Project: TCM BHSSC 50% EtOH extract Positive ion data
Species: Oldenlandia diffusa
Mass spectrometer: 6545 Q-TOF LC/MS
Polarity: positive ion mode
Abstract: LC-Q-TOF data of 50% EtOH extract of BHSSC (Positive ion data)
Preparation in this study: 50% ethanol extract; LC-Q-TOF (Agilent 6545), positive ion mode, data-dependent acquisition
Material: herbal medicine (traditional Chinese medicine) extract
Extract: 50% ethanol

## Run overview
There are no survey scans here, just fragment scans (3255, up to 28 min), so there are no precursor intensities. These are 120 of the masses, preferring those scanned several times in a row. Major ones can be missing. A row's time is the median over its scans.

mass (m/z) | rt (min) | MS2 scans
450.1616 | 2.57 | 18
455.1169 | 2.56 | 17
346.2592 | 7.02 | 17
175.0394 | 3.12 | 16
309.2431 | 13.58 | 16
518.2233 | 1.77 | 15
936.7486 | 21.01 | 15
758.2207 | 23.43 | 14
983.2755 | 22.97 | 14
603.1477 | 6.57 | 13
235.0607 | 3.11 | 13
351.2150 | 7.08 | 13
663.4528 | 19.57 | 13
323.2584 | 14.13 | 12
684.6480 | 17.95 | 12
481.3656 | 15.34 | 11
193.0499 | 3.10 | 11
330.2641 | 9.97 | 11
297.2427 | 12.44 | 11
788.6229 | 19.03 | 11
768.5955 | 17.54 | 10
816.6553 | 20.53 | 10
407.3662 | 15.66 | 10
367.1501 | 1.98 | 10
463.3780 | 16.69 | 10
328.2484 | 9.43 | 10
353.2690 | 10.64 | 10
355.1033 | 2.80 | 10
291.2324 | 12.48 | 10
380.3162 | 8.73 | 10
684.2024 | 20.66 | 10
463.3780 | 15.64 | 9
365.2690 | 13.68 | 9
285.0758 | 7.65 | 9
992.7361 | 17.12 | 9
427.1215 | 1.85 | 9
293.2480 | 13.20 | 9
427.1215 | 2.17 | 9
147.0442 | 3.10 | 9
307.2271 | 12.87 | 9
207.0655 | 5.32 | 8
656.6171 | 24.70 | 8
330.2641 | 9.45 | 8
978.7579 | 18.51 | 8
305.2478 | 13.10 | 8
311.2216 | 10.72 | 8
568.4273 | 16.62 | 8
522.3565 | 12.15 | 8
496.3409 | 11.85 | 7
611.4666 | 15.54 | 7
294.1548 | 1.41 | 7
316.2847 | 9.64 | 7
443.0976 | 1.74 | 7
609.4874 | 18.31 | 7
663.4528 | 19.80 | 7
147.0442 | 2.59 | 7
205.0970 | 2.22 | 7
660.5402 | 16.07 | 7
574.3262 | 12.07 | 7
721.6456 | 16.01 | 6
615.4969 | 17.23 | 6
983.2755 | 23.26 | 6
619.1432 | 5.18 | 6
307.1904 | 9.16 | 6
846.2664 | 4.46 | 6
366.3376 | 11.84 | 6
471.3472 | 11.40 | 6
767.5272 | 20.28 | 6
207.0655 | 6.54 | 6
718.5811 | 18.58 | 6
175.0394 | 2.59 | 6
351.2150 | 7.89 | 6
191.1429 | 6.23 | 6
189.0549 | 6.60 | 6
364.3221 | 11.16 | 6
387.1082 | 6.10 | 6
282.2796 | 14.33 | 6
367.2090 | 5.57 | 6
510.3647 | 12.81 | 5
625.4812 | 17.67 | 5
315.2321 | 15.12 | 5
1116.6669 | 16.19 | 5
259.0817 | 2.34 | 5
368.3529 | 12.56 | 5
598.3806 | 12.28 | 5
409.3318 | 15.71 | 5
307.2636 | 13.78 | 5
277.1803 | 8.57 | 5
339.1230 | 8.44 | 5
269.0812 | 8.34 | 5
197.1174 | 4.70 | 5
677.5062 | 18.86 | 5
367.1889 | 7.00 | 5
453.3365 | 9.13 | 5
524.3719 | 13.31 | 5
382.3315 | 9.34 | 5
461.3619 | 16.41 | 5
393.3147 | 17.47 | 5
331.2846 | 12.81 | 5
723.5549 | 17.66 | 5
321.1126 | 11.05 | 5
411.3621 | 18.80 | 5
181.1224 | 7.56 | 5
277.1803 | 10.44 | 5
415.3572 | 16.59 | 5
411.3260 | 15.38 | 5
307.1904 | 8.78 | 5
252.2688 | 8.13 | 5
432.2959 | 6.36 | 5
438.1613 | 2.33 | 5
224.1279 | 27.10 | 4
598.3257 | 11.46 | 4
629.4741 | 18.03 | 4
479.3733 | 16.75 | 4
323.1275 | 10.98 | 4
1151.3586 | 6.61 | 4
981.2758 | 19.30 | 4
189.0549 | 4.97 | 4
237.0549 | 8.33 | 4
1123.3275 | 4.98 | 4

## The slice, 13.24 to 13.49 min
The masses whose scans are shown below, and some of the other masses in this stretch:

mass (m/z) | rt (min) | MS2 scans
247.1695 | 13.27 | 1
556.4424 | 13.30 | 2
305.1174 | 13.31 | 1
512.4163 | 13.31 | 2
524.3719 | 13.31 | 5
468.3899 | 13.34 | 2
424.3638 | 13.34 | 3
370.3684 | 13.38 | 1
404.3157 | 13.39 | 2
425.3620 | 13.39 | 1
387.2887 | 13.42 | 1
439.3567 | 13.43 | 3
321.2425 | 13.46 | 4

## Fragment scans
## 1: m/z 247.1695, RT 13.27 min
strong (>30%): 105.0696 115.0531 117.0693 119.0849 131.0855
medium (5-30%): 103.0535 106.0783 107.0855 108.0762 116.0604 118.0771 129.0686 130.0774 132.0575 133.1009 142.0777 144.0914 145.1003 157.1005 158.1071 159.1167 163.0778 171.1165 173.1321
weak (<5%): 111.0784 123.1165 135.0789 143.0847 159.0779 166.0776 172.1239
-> Composition C16H23O2+; not identified further.
Peaks:
103.0535 = C8H7+ (C8H16O2 lost)
105.0696 = C8H9+ (C8H14O2 lost)
107.0855 = C8H11+ (C8H12O2 lost)
115.0531 = C9H7+ (C7H16O2 lost)
117.0693 = C9H9+ (C7H14O2 lost)
119.0849 = C9H11+ (C7H12O2 lost)
123.1165 = C9H15+ (C7H8O2 lost)
129.0686 = C10H9+ (C6H14O2 lost)
130.0774 = C10H10+•
131.0855 = C10H11+ (C6H12O2 lost)
143.0847 = C11H11+ (C5H12O2 lost)
145.1003 = C11H13+ (C5H10O2 lost)
157.1005 = C12H13+ (C4H10O2 lost)
159.1167 = C12H15+ (C4H8O2 lost)
171.1165 = C13H15+ (C3H8O2 lost)
173.1321 = C13H17+ (C3H6O2 lost)

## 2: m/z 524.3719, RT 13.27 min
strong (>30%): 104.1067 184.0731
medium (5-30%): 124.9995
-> Lipid: LPC 18:0 (C26H54NO7P, [M+H]+). Branching and the place of the chain on the backbone are not determined.
Peaks:
104.1067 = C5H14NO+
124.9995 = C2H6O4P+
184.0731 = C5H15NO4P+

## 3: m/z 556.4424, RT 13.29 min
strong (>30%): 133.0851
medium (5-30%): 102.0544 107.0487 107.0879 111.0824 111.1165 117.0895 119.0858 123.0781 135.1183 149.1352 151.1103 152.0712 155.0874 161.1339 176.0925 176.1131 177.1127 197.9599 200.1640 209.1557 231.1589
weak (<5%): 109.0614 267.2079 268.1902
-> Likely formula C28H58O9 ([M+NH4]+, ion C28H62NO9+). Likely class: Organooxygen compounds.
Peaks:
107.0487 = C7H7O+
111.1165 = C8H15+
119.0858 = C9H11+
151.1103 = C10H15O+
200.1640 = C11H22NO2+
231.1589 = C12H23O4+
268.1902 = C15H26NO3+
Possible structures for C28H58O9 [M+NH4]+ (probability):
Octaethylene glycol monododecyl ether, CCCCCCCCCCCCOCCOCCOCCOCCOCCOCCOCCOCCO (0.49)
CCCCCCOCCOCCOCCOCCOCCOCCOCCOCCOCCCCCC (0.05)
CCCCCCCCCCCCC(O)COCCOCCOCCOCCOCCOCCOCCO (0.04)
other (0.42)

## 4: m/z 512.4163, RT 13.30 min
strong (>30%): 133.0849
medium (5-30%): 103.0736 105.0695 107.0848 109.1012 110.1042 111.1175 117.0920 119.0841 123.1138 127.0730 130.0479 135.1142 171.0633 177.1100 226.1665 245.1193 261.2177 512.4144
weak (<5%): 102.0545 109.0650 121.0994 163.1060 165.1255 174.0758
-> Likely formula C26H54O8 ([M+NH4]+, ion C26H58NO8+).
Peaks:
105.0695 = C8H9+
107.0848 = C8H11+
109.0650 = C7H9O+
109.1012 = C8H13+
133.0849 = C6H13O3+
174.0758 = C7H12NO4+
512.4144 = precursor
Possible structures for C26H54O8 [M+NH4]+ (probability):
Dodecylheptaglycol, CCCCCCCCCCCCOCCOCCOCCOCCOCCOCCOCCO (0.38)
other (0.62)

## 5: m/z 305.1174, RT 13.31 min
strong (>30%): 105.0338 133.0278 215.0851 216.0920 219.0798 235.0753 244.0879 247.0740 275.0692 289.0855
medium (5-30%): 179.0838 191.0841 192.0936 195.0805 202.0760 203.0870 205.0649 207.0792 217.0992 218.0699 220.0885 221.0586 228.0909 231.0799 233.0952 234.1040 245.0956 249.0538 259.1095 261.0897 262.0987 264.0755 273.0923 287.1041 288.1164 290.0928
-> Likely formula C20H16O3 ([M+H]+, ion C20H17O3+).
Peaks:
105.0338 = C7H5O+
133.0278 = C8H5O2+ (C12H12O lost)
191.0841 = C15H11+ (C5H6O3 lost)
192.0936 = C15H12+•
195.0805 = C14H11O+ (C6H6O2 lost)
202.0760 = C16H10+•
205.0649 = C15H9O+ (C5H8O2 lost)
207.0792 = C15H11O+ (C5H6O2 lost)
215.0851 = C17H11+ (C3H6O3 lost)
216.0920 = C17H12+•
217.0992 = C17H13+ (C3H4O3 lost)
219.0798 = C16H11O+ (C4H6O2 lost)
220.0885 = C16H12O+•
221.0586 = C15H9O2+ (C5H8O lost)
231.0799 = C17H11O+ (C3H6O2 lost)
233.0952 = C17H13O+ (C3H4O2 lost)
234.1040 = C17H14O+•
235.0753 = C16H11O2+ (C4H6O lost)
244.0879 = C18H12O+•
245.0956 = C18H13O+ (C2H4O2 lost)
247.0740 = C17H11O2+ (C3H6O lost)
249.0538 = C16H9O3+ (C4H8 lost)
259.1095 = C19H15O+ (CH2O2 lost)
261.0897 = C18H13O2+ (C2H4O lost)
262.0987 = C18H14O2+•
275.0692 = C18H11O3+ (C2H6 lost)
287.1041 = C20H15O2+ (H2O lost)
289.0855 = C19H13O3+ (CH4 lost)
290.0928 = C19H14O3+•

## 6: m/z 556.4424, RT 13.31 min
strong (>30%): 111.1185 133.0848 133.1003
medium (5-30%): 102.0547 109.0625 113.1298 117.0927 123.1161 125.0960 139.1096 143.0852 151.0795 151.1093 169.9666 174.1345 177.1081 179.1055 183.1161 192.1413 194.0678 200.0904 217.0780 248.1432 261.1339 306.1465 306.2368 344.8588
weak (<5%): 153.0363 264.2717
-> Tentative composition C28H62NO9+. Likely class: Organooxygen compounds.
Peaks:
123.1161 = C9H15+
125.0960 = C8H13O+
133.0848 = C6H13O3+
143.0852 = C11H11+
179.1055 = C11H15O2+
183.1161 = C14H15+
200.0904 = C9H14NO4+
261.1339 = C12H21O6+

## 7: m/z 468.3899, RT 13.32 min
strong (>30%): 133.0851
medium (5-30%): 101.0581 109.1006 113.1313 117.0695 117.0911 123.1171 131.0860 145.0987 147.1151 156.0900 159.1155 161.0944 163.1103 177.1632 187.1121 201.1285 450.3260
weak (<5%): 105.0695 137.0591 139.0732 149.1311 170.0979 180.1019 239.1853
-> Likely formula C24H50O7 ([M+NH4]+, ion C24H54NO7+).
Peaks:
105.0695 = C8H9+
109.1006 = C8H13+
113.1313 = C8H17+
117.0695 = C9H9+
117.0911 = C6H13O2+
123.1171 = C9H15+
131.0860 = C10H11+
137.0591 = C8H9O2+
149.1311 = C11H17+
159.1155 = C12H15+
163.1103 = C11H15O+
177.1632 = C13H21+
180.1019 = C10H14NO2+
187.1121 = C13H15O+
Possible structures for C24H50O7 [M+NH4]+ (probability):
Hexaethylene glycol monododecyl ether, CCCCCCCCCCCCOCCOCCOCCOCCOCCOCCO (0.38)
CCCCCCCCCCCCC(O)COCCOCCOCCOCCOCCO (0.04)
other (0.58)

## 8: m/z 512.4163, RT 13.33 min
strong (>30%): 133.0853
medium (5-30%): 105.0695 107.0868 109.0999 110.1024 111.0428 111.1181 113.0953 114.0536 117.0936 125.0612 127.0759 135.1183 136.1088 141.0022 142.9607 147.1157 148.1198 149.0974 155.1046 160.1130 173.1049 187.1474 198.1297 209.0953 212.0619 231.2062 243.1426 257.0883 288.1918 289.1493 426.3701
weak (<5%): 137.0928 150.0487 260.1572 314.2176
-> Tentative composition C26H58NO8+.
Peaks:
105.0695 = C8H9+
109.0999 = C8H13+
111.0428 = C6H7O2+
113.0953 = C7H13O+
147.1157 = C11H15+
187.1474 = C14H19+
Possible structures for C26H54O8 [M+NH4]+ (probability):
Dodecylheptaglycol, CCCCCCCCCCCCOCCOCCOCCOCCOCCOCCOCCO (0.38)
other (0.62)

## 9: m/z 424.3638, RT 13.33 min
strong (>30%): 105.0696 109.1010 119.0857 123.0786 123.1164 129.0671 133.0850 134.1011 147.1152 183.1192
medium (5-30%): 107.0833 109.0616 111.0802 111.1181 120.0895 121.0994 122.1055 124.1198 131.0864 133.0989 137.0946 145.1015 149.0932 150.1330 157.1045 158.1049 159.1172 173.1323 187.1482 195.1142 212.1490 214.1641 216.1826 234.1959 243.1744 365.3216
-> Low-mass fragments fit 173.1323 C13H17+, 159.1172 C12H15+, 145.1015 C11H13+, 123.1164 C9H15+, 119.0857 C9H11+, 111.0802 C7H11O+, 109.1010 C8H13+, 105.0696 C8H9+. Formula: undetermined. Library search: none.

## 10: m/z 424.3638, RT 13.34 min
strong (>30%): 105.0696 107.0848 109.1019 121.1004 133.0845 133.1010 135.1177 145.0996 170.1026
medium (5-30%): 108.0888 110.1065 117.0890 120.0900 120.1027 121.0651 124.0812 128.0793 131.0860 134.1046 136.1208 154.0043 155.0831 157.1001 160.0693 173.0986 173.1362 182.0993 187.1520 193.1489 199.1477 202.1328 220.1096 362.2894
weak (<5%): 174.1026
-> Low-mass fragments fit 170.1026 C6H12N5O+, 157.1001 C12H13+, 131.0860 C10H11+, 121.0651 C8H9O+, 107.0848 C8H11+, 105.0696 C8H9+. Formula: undetermined. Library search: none.

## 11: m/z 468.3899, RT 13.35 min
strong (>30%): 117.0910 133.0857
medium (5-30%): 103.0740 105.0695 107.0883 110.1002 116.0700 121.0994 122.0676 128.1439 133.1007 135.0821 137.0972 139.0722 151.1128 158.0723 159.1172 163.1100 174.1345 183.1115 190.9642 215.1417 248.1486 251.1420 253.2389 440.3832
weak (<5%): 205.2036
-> Tentative composition C24H54NO7+.
Peaks:
105.0695 = C8H9+
117.0910 = C6H13O2+
159.1172 = C12H15+
215.1417 = C15H19O+
248.1486 = C11H22NO5+

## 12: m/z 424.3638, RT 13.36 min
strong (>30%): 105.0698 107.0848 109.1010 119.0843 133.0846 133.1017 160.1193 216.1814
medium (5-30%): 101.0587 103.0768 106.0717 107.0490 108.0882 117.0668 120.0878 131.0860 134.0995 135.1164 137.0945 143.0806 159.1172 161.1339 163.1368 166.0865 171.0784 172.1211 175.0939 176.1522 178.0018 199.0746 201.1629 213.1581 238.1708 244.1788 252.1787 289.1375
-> Low-mass fragments fit 166.0865 C9H12NO2+, 159.1172 C12H15+, 143.0806 C6H11N2O2+, 135.1164 C10H15+, 131.0860 C10H11+, 119.0843 C9H11+, 109.1010 C8H13+, 107.0848 C8H11+, 107.0490 C7H7O+, 105.0698 C8H9+. Formula: undetermined. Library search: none.

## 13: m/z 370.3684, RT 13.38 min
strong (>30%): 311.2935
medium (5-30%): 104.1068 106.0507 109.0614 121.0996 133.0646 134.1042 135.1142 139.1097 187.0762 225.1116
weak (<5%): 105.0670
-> Tentative composition C23H48NO2+.
Peaks:
104.1068 = C5H14NO+
311.2935 = C20H39O2+ (C3H9N lost)

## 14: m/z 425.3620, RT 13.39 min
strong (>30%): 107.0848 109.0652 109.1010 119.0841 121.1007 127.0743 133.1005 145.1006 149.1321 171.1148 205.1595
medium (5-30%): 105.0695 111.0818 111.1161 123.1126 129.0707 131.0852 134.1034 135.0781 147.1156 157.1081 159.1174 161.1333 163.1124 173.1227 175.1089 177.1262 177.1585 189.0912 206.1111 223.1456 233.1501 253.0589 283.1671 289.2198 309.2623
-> Tentative composition C26H49O4+.
Peaks:
105.0695 = C8H9+
107.0848 = C8H11+
109.0652 = C7H9O+
109.1010 = C8H13+
111.1161 = C8H15+
119.0841 = C9H11+
127.0743 = C7H11O2+
131.0852 = C10H11+
145.1006 = C11H13+
147.1156 = C11H15+
149.1321 = C11H17+
177.1262 = C12H17O+

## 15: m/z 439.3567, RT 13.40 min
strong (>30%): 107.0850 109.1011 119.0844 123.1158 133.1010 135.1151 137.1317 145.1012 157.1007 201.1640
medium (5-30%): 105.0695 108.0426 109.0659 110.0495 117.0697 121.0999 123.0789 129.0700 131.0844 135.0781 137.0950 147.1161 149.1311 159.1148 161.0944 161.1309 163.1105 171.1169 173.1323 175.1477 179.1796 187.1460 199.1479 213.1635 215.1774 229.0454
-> Composition C30H47O2+; not identified further. This scan alone may not settle the call.
Peaks:
105.0695 = C8H9+
107.0850 = C8H11+
109.1011 = C8H13+
117.0697 = C9H9+
119.0844 = C9H11+
123.1158 = C9H15+
129.0700 = C10H9+
131.0844 = C10H11+
137.0950 = C9H13O+
137.1317 = C10H17+
145.1012 = C11H13+
147.1161 = C11H15+
149.1311 = C11H17+
157.1007 = C12H13+
161.1309 = C12H17+
163.1105 = C11H15O+
171.1169 = C13H15+
173.1323 = C13H17+
175.1477 = C13H19+
179.1796 = C13H23+
199.1479 = C15H19+
201.1640 = C15H21+
213.1635 = C16H21+
215.1774 = C16H23+

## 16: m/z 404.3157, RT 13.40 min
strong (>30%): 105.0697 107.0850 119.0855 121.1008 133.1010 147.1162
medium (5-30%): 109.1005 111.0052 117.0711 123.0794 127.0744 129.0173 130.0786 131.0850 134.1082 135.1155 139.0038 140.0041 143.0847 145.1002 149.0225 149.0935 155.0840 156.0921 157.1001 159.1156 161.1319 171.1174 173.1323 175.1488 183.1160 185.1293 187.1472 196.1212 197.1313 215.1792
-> Composition C25H42NO3+; not identified further.
Peaks:
105.0697 = C8H9+
107.0850 = C8H11+
109.1005 = C8H13+
119.0855 = C9H11+
123.0794 = C8H11O+
127.0744 = C7H11O2+
131.0850 = C10H11+
134.1082 = C10H14+•
135.1155 = C10H15+
143.0847 = C11H11+
145.1002 = C11H13+
147.1162 = C11H15+
149.0225 = C8H5O3+
155.0840 = C12H11+
157.1001 = C12H13+
159.1156 = C12H15+
161.1319 = C12H17+
173.1323 = C13H17+
183.1160 = C14H15+
187.1472 = C14H19+
197.1313 = C15H17+
215.1792 = C16H23+ (C9H19NO3 lost)

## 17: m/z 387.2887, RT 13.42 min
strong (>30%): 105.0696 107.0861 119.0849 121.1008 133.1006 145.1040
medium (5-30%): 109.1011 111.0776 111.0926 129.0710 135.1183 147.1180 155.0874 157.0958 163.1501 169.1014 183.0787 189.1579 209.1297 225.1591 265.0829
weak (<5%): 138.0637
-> Tentative composition C25H39O3+.
Peaks:
105.0696 = C8H9+
107.0861 = C8H11+
109.1011 = C8H13+
119.0849 = C9H11+
169.1014 = C13H13+

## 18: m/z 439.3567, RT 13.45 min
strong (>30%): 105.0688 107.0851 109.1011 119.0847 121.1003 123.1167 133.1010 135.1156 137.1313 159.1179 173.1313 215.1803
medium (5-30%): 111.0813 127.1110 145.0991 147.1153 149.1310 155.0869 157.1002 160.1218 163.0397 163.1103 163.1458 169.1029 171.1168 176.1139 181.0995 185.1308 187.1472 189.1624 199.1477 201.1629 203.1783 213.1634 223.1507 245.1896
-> Likely formula C30H46O2 ([M+H]+, ion C30H47O2+).
Peaks:
105.0688 = C8H9+
107.0851 = C8H11+
109.1011 = C8H13+
119.0847 = C9H11+
123.1167 = C9H15+
127.1110 = C8H15O+
135.1156 = C10H15+
137.1313 = C10H17+
147.1153 = C11H15+
149.1310 = C11H17+
157.1002 = C12H13+
163.1103 = C11H15O+
171.1168 = C13H15+
173.1313 = C13H17+
181.0995 = C14H13+
185.1308 = C14H17+
187.1472 = C14H19+
189.1624 = C14H21+
199.1477 = C15H19+
201.1629 = C15H21+
203.1783 = C15H23+
213.1634 = C16H21+
245.1896 = C17H25O+ (C13H22O lost)

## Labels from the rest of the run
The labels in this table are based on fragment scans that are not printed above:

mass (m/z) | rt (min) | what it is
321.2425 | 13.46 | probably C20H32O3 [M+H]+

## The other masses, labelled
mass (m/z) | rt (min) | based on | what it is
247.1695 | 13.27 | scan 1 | C16H23O2+
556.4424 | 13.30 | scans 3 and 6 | probably C28H58O9 [M+NH4]+
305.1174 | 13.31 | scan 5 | probably C20H16O3 [M+H]+
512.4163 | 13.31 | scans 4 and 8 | probably C26H54O8 [M+NH4]+
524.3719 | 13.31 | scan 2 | LPC 18:0, C26H54NO7P [M+H]+
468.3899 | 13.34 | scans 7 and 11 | probably C24H50O7 [M+NH4]+
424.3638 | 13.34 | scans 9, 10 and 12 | unknown
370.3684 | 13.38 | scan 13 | tentatively C23H48NO2+
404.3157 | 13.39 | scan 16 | C25H42NO3+
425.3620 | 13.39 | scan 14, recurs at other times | tentatively C26H49O4+ (perhaps background, or a peak's tail)
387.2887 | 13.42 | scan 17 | tentatively C25H39O3+
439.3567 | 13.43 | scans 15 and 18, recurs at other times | probably C30H46O2 [M+H]+ (perhaps background, or a peak's tail)